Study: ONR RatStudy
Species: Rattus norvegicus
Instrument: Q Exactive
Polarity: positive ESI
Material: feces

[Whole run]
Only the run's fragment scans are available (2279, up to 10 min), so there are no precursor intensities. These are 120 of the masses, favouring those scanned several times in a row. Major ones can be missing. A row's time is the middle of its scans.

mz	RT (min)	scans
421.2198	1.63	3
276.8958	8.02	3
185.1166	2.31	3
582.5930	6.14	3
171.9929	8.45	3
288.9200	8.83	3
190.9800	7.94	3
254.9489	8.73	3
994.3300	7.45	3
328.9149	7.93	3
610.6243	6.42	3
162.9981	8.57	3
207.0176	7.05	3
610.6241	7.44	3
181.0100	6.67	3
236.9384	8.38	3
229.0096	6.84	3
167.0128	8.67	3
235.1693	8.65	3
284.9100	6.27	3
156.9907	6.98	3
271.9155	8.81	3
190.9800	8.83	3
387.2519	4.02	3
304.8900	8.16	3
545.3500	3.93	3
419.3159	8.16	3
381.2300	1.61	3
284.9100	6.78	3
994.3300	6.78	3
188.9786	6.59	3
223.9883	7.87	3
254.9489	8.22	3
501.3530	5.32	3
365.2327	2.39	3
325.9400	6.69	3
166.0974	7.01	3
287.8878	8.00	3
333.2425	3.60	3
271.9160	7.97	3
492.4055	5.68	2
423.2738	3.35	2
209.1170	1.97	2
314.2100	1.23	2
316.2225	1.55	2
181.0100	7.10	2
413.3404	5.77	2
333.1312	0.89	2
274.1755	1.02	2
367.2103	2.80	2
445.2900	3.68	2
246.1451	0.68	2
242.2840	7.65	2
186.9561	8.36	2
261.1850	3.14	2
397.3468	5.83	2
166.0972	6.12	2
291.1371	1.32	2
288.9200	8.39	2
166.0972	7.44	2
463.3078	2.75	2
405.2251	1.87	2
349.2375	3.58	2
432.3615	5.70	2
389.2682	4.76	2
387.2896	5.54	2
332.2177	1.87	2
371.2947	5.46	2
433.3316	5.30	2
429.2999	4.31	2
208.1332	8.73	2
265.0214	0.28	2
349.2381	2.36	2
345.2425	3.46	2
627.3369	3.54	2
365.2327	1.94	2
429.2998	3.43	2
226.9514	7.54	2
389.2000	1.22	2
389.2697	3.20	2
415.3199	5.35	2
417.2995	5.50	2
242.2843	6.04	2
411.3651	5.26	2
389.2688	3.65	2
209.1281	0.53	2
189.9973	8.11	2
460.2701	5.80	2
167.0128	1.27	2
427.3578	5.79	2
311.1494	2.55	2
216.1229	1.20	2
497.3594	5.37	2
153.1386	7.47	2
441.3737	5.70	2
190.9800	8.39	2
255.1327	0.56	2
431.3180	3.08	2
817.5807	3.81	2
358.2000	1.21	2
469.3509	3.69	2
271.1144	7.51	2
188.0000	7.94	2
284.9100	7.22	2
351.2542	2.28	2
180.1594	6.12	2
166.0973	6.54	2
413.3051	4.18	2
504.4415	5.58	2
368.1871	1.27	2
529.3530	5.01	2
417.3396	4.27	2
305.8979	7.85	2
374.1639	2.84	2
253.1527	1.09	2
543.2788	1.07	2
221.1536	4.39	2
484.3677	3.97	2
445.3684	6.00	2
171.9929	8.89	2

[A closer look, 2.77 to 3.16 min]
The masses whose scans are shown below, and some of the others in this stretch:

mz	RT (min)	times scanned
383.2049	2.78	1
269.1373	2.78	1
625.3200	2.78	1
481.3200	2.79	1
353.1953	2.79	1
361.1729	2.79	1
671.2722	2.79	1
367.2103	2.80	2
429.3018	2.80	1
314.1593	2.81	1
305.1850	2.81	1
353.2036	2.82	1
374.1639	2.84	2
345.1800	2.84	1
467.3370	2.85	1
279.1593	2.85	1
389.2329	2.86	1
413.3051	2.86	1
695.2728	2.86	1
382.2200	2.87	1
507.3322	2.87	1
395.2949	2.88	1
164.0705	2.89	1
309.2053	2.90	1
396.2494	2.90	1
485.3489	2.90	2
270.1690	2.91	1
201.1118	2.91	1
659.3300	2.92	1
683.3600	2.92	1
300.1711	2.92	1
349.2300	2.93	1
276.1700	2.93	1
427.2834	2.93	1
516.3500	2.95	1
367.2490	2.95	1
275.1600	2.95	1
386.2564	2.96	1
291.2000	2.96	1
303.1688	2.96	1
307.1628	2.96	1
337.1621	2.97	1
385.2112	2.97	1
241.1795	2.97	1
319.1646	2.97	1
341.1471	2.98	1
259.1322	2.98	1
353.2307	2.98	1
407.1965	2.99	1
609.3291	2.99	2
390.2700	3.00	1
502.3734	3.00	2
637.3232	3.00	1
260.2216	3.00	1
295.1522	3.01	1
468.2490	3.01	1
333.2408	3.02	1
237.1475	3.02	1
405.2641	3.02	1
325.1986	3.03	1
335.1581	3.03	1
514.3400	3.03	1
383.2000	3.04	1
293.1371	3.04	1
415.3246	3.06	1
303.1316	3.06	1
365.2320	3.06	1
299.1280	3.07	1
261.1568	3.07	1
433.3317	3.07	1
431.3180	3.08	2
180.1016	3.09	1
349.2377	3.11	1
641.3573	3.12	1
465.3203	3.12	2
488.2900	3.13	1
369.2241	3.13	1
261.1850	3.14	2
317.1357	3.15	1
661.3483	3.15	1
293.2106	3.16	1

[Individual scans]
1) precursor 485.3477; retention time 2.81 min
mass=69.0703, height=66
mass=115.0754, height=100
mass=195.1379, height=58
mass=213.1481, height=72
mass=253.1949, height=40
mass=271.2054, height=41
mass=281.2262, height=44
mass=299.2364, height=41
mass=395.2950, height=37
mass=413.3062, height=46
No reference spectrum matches. No formula scored well. Small ions: 69.0703 C5H9+.

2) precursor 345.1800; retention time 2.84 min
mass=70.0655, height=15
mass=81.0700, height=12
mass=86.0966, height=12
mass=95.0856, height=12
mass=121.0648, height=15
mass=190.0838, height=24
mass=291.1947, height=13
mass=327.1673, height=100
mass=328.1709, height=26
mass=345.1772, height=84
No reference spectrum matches. No formula scored well. Small ions: 95.0856 C7H11+, 86.0966 C5H12N+, 81.0700 C6H9+, 70.0655 C4H8N+. Possible markers: 70.0655 (proline immonium).

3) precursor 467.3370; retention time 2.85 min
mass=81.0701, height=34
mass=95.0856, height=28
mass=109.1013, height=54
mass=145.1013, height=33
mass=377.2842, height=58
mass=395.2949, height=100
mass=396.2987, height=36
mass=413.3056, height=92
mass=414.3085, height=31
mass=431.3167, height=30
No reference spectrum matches. No formula scored well. Precursor loses 2 H2O to 431.3167, 3 H2O to 413.3056. Small ions: 145.1013 C11H13+, 109.1013 C8H13+, 95.0856 C7H11+, 81.0701 C6H9+.

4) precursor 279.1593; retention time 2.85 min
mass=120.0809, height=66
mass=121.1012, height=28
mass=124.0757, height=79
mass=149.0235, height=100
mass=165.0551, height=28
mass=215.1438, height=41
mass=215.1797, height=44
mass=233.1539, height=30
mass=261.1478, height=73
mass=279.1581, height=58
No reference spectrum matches. No formula scored well. Precursor loses H2O to 261.1478, CH2O2 to 233.1539, CH2O2 + H2O to 215.1438. Small ions: 120.0809 C8H10N+. Possible markers: 120.0809 (phenylalanine immonium).

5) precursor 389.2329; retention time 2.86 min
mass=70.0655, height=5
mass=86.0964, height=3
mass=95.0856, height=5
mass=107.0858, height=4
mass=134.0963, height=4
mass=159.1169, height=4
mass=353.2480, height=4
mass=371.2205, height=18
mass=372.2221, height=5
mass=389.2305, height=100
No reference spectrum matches. Candidate ion formulas, none certain: C24H29N4O+, score 0.64. Top candidate: [M+H]+ of C24H28N4O. Under C24H29N4O+: assigned ions: 371.2205 C24H27N4+, 159.1169 C12H15+, 134.0963 C9H12N+, 107.0858 C8H11+, 95.0856 C7H11+, 86.0964 C5H12N+, 70.0655 C4H8N+. Precursor loses H2O to 371.2205.

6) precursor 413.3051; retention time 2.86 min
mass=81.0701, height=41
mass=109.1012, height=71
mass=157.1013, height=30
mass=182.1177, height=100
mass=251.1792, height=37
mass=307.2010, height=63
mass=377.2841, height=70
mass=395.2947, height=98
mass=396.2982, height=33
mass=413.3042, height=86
Likely formula C27H44O5 ([M+H-2H2O]+, ion C27H41O3+). (p = 0.75). Likely class: Steroids and steroid derivatives.
Peak formulas, by exact mass:
  81.0701 C6H9+
  109.1012 C8H13+
  157.1013 C12H13+
  251.1792 C19H23+
  377.2841 C27H37O+ (2 H2O lost)
  395.2947 C27H39O2+ (H2O lost)
  413.3042 C27H41O3+ precursor

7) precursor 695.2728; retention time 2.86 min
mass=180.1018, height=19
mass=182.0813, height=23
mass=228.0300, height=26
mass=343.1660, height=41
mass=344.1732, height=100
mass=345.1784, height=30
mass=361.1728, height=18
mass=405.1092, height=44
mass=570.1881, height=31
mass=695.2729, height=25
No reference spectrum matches. No formula scored well.

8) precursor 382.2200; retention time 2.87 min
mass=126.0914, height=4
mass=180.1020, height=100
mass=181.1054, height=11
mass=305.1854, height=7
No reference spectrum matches. Candidate ion formulas, none certain: C20H32NO6+, score 0.28.

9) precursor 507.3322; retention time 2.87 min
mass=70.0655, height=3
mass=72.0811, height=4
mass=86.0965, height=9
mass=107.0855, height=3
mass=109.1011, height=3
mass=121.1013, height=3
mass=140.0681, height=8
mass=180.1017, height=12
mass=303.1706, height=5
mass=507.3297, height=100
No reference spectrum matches. No formula scored well. Small ions: 109.1011 C8H13+, 107.0855 C8H11+, 86.0965 C5H12N+, 72.0811 C4H10N+, 70.0655 C4H8N+. Possible markers: 86.0965 (leucine or isoleucine immonium), 70.0655 (proline immonium).

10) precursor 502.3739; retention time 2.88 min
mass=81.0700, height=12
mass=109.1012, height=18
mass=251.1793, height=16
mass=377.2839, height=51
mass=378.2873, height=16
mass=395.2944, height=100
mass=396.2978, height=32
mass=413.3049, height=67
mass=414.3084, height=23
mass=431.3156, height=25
Likely formula C27H48O7 ([M+NH4]+, ion C27H52NO7+).

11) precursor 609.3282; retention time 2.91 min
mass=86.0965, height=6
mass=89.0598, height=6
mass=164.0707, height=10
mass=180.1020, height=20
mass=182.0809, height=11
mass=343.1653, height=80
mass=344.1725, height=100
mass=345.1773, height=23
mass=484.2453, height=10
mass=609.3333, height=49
Best ion formula, uncertain: C33H45N4O7+. (p = 0.79). Likely class: Tetrapyrroles and derivatives.
Peak formulas, by exact mass:
  86.0965 C5H12N+
  164.0707 C9H10NO2+
  180.1020 C10H14NO2+
  182.0809 C9H12NO3+
  343.1653 C19H23N2O4+
  609.3333 C33H45N4O7+ precursor

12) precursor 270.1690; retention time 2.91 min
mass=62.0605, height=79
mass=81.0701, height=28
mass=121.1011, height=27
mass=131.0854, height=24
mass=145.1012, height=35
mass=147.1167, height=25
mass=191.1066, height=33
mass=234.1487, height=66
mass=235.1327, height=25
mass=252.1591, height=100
Composition C14H24NO4+; not identified further. (p = 0.99).
Peak formulas, by exact mass:
  62.0605 C2H8NO+
  81.0701 C6H9+
  131.0854 C10H11+
  145.1012 C11H13+
  147.1167 C11H15+
  191.1066 C12H15O2+
  234.1487 C14H20NO2+ (2 H2O lost)
  235.1327 C14H19O3+ (H2O + NH3 lost)
  252.1591 C14H22NO3+ (H2O lost)

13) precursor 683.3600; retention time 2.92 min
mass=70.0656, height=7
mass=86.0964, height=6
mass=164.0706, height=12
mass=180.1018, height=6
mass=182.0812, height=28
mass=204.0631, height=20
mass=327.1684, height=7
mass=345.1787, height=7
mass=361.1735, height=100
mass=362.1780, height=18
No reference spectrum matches. No formula scored well. Small ions: 86.0964 C5H12N+, 70.0656 C4H8N+.

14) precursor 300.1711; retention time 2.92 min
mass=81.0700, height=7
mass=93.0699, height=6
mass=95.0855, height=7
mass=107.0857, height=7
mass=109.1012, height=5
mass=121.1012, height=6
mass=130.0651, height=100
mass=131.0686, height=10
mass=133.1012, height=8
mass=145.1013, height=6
Best ion formula, uncertain: C17H22N3O2+. (p = 0.57).
Peak formulas, by exact mass:
  81.0700 C6H9+
  93.0699 C7H9+
  95.0855 C7H11+
  107.0857 C8H11+
  109.1012 C8H13+
  130.0651 C9H8N+
  133.1012 C10H13+
  145.1013 C11H13+

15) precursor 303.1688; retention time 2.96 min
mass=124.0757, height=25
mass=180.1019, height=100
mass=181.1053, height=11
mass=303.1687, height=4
Best ion formula, uncertain: C17H23N2O3+. (p = 0.53).
Peak formulas, by exact mass:
  124.0757 C7H10NO+
  180.1019 C10H14NO2+
  303.1687 C17H23N2O3+ precursor

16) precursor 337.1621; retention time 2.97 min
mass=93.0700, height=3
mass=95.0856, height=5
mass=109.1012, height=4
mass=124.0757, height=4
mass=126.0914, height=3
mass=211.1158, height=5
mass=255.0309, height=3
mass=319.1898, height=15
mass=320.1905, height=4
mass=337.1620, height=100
Likely formula C16H26O6 ([M+Na]+, ion C16H26NaO6+).

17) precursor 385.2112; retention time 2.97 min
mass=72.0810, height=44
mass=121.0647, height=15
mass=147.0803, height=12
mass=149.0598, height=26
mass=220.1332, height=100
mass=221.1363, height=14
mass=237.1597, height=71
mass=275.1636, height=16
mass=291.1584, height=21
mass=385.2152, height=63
Composition C22H29N2O4+; not identified further. (p = 0.99).
Peak formulas, by exact mass:
  72.0810 C4H10N+
  121.0647 C8H9O+
  147.0803 C10H11O+
  149.0598 C9H9O2+
  220.1332 C13H18NO2+
  237.1597 C13H21N2O2+
  275.1636 C17H23O3+
  291.1584 C17H23O4+ (C5H6N2 lost)
  385.2152 C22H29N2O4+ precursor

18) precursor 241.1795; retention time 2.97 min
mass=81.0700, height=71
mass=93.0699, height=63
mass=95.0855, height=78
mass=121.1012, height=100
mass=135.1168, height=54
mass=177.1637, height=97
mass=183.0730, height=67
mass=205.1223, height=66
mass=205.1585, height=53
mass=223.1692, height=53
Composition C14H25O3+; not identified further. (p = 0.99).
Peak formulas, by exact mass:
  81.0700 C6H9+
  93.0699 C7H9+
  95.0855 C7H11+
  135.1168 C10H15+
  177.1637 C13H21+ (CH2O2 + H2O lost)
  205.1585 C14H21O+ (2 H2O lost)
  223.1692 C14H23O2+ (H2O lost)

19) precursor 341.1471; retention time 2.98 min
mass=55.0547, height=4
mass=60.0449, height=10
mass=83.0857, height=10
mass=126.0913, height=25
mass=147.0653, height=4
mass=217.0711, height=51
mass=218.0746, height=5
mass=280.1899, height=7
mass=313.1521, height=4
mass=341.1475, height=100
Likely formula C17H22N2O4 ([M+Na]+, ion C17H22N2NaO4+). This ion alone may not settle the call. (p = 0.87).
Peak formulas, by exact mass:
  55.0547 C4H7+
  60.0449 C2H6NO+
  83.0857 C6H11+
  126.0913 C7H12NO+
  147.0653 C6H11O4+
  217.0711 C10H12NNaO3+•
  313.1521 C16H22N2NaO3+ (CO lost)
  341.1475 C17H22N2NaO4+ precursor

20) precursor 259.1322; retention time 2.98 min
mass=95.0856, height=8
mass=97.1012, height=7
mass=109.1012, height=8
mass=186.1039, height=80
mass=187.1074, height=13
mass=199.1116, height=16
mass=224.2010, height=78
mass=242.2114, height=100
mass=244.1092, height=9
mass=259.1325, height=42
Likely formula C16H18O3 ([M+H]+, ion C16H19O3+). Some main peaks are unassigned, so the spectrum may be mixed.

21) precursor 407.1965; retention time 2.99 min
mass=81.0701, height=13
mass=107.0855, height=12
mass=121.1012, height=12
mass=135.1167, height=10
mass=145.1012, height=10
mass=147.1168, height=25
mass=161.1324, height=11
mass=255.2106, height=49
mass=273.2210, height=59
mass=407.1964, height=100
Likely formula C22H28N2O4 ([M+Na]+, ion C22H28N2NaO4+). This ion alone may not settle the call. (p = 0.74).
Peak formulas, by exact mass:
  81.0701 C6H9+
  107.0855 C8H11+
  135.1167 C10H15+
  145.1012 C11H13+
  147.1168 C11H15+
  161.1324 C12H17+
  255.2106 C19H27+
  407.1964 C22H28N2NaO4+ precursor

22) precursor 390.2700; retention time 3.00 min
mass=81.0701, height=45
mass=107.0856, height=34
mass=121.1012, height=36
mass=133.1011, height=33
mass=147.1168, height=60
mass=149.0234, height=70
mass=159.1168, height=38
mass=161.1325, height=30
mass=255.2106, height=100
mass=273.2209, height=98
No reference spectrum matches. No formula scored well. Small ions: 161.1325 C12H17+, 159.1168 C12H15+, 147.1168 C11H15+, 133.1011 C10H13+, 107.0856 C8H11+, 81.0701 C6H9+.

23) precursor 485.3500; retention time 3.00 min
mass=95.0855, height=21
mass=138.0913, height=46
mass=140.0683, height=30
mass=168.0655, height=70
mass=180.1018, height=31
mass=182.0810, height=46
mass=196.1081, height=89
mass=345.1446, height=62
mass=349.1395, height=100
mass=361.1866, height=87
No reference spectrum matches. No formula scored well. Small ions: 95.0855 C7H11+.

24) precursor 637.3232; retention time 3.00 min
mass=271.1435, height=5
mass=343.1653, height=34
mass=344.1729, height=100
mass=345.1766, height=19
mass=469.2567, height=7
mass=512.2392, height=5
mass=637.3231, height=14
Likely formula C17H22N2O4 ([2M+H]+, ion C34H45N4O8+). This ion alone may not settle the call. (p = 0.82).
Peak formulas, by exact mass:
  271.1435 C16H19N2O2+
  343.1653 C19H23N2O4+
  637.3231 C34H45N4O8+ precursor

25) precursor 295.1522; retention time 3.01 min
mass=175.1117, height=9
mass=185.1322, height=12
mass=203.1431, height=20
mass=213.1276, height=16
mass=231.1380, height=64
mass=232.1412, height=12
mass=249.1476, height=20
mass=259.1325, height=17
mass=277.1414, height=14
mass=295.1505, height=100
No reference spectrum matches. Candidate ion formulas, none certain: C16H23O5+, score 0.84. Top candidate: [M+H]+ of C16H22O5. Under C16H23O5+: assigned ions: 277.1414 C16H21O4+, 259.1325 C16H19O3+, 249.1476 C15H21O3+, 231.1380 C15H19O2+, 213.1276 C15H17O+, 203.1431 C14H19O+, 185.1322 C14H17+, 175.1117 C12H15O+. Precursor loses H2O to 277.1414, 2 H2O to 259.1325, CH2O2 to 249.1476.

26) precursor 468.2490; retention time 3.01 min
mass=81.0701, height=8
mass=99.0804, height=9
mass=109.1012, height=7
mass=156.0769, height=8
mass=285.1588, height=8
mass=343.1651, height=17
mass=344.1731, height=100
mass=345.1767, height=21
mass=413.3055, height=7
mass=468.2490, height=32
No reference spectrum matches. Candidate ion formulas, none certain: C26H34N3O5+, score 0.17. Small ions: 109.1012 C8H13+, 81.0701 C6H9+.

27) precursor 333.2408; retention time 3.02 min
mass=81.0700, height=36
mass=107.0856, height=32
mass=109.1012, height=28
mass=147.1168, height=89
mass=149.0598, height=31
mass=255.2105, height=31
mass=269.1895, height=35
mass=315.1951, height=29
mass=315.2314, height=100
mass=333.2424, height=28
Composition C21H33O3+; not identified further. (p = 1.00).
Peak formulas, by exact mass:
  81.0700 C6H9+
  107.0856 C8H11+
  109.1012 C8H13+
  147.1168 C11H15+
  149.0598 C9H9O2+
  255.2105 C19H27+ (C2H6O3 lost)
  269.1895 C19H25O+
  315.2314 C21H31O2+ (H2O lost)
  333.2424 C21H33O3+ precursor

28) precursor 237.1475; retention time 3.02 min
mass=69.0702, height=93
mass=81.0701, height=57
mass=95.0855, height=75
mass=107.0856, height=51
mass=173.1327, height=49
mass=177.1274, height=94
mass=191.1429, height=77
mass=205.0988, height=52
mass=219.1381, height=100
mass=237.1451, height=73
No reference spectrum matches. No formula scored well. Precursor loses H2O to 219.1381, CH2O2 to 191.1429, C2H4O2 to 177.1274, CH2O2 + H2O to 173.1327. Small ions: 173.1327 C13H17+, 107.0856 C8H11+, 95.0855 C7H11+, 81.0701 C6H9+, 69.0702 C5H9+.

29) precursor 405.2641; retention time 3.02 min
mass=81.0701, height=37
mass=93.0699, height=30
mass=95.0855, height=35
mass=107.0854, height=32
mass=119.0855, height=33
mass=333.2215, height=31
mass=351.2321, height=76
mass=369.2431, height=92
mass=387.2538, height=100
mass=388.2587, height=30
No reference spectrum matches. No formula scored well. Precursor loses H2O to 387.2538, 2 H2O to 369.2431, 3 H2O to 351.2321. Small ions: 119.0855 C9H11+, 107.0854 C8H11+, 95.0855 C7H11+, 93.0699 C7H9+, 81.0701 C6H9+.

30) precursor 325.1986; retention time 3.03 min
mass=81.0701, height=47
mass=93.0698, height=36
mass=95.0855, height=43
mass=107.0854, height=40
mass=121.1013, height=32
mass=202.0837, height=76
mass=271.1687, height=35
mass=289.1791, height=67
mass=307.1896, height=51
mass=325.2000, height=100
Best ion formula, uncertain: C18H29O5+. A better scan would help confirm this. (p = 0.81).
Peak formulas, by exact mass:
  81.0701 C6H9+
  93.0698 C7H9+
  95.0855 C7H11+
  107.0854 C8H11+
  271.1687 C18H23O2+ (3 H2O lost)
  289.1791 C18H25O3+ (2 H2O lost)
  307.1896 C18H27O4+ (H2O lost)
  325.2000 C18H29O5+ precursor

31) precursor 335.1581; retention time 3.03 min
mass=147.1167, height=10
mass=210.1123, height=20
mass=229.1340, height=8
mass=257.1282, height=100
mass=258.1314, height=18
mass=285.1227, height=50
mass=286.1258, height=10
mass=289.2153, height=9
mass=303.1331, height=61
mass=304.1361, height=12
Likely formula C17H22N2O5 ([M+H]+, ion C17H23N2O5+). (p = 0.95).
Peak formulas, by exact mass:
  147.1167 C11H15+
  210.1123 C11H16NO3+
  229.1340 C14H17N2O+
  257.1282 C15H17N2O2+ (C2H6O3 lost)
  285.1227 C16H17N2O3+
  303.1331 C16H19N2O4+ (CH4O lost)

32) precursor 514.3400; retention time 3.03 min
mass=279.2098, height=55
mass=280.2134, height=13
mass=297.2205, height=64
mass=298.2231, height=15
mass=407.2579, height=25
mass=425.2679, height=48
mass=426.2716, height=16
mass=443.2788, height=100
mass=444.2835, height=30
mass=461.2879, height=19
Likely formula C27H44O8 ([M+NH4]+, ion C27H48NO8+). (p = 0.77).
Peak formulas, by exact mass:
  279.2098 C21H27+
  425.2679 C27H37O4+
  443.2788 C27H39O5+
  461.2879 C27H41O6+ (2 H2O + NH3 lost)

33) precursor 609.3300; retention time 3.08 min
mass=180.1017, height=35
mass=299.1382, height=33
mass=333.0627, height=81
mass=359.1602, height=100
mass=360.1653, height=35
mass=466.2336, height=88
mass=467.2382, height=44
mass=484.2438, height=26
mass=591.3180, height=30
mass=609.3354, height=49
Likely formula C33H44N4O7 ([M+H]+, ion C33H45N4O7+). (p = 0.95). Likely class: Tetrapyrroles and derivatives.
Peak formulas, by exact mass:
  180.1017 C10H14NO2+
  299.1382 C17H19N2O3+
  333.0627 C17H9N4O4+
  359.1602 C19H23N2O5+
  466.2336 C26H32N3O5+
  484.2438 C26H34N3O6+
  591.3180 C33H43N4O6+ (H2O lost)
  609.3354 C33H45N4O7+ precursor

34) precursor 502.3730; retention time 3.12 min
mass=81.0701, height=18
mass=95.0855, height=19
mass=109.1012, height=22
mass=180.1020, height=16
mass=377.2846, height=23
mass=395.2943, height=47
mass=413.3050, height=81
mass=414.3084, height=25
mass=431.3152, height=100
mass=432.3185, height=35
Likely formula C27H48O7 ([M+NH4]+, ion C27H52NO7+). (p = 0.93). Likely class: Steroids and steroid derivatives.
Peak formulas, by exact mass:
  81.0701 C6H9+
  95.0855 C7H11+
  109.1012 C8H13+
  180.1020 C10H14NO2+
  413.3050 C27H41O3+
  431.3152 C27H43O4+

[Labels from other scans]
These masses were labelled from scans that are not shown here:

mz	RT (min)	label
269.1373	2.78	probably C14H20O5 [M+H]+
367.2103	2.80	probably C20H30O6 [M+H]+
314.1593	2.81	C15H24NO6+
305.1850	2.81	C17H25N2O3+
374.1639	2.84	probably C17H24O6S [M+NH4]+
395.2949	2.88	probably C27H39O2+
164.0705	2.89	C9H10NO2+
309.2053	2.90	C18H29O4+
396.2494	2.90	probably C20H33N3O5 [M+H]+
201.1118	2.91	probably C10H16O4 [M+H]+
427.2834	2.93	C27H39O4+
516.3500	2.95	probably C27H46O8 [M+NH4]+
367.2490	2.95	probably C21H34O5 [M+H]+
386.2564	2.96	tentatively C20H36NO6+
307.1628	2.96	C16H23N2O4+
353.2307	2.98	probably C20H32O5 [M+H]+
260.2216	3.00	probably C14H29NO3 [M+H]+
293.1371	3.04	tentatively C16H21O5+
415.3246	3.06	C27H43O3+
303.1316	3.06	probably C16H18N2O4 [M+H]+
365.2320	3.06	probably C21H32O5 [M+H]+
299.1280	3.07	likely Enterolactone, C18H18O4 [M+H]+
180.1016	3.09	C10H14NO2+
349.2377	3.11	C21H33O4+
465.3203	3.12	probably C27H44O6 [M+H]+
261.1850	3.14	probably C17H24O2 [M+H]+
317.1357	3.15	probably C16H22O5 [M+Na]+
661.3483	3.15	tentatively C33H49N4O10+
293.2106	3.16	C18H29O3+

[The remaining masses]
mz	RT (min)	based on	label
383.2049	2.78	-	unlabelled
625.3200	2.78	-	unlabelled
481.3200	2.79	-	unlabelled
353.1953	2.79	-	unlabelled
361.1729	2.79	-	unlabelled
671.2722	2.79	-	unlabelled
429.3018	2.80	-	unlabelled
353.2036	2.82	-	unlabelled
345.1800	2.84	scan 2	unlabelled
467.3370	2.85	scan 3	unlabelled
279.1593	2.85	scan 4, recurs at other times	unlabelled (perhaps background, or a peak's tail)
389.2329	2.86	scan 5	unlabelled
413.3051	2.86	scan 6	probably C27H44O5 [M+H-2H2O]+
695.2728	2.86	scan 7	unlabelled
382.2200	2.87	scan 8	unlabelled
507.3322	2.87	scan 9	unlabelled
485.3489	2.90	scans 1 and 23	unlabelled
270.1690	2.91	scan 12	C14H24NO4+
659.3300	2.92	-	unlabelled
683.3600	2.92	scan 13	unlabelled
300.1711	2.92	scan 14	tentatively C17H22N3O2+
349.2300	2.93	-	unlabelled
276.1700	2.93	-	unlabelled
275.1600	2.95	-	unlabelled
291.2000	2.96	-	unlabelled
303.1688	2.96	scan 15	tentatively C17H23N2O3+
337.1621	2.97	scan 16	probably C16H26O6 [M+Na]+
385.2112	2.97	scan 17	C22H29N2O4+
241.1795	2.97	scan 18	C14H25O3+
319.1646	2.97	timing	probably [M+H]+ of the molecule that gives 341.1471 (C17H22N2O4)
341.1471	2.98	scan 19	probably C17H22N2O4 [M+Na]+
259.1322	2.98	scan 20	probably C16H18O3 [M+H]+ (the spectrum may be mixed)
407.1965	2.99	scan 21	probably C22H28N2O4 [M+Na]+
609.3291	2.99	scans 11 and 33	probably C33H44N4O7 [M+H]+
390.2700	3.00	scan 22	unlabelled
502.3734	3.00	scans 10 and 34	probably C27H48O7 [M+NH4]+
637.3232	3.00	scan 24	probably C17H22N2O4 [2M+H]+
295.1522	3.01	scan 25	unlabelled
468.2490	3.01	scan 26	unlabelled
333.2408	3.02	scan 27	C21H33O3+
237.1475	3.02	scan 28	unlabelled
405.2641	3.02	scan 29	unlabelled
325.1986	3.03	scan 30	tentatively C18H29O5+
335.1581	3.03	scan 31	probably C17H22N2O5 [M+H]+
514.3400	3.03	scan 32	probably C27H44O8 [M+NH4]+
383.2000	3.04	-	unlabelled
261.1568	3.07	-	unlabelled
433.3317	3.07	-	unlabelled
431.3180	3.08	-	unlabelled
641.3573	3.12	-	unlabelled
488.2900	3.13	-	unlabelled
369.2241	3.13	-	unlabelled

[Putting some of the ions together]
- At 2.98 min, 2 masses probably come from one molecule, C17H22N2O4: 341.1471 [M+Na]+ and 319.1646 [M+H]+.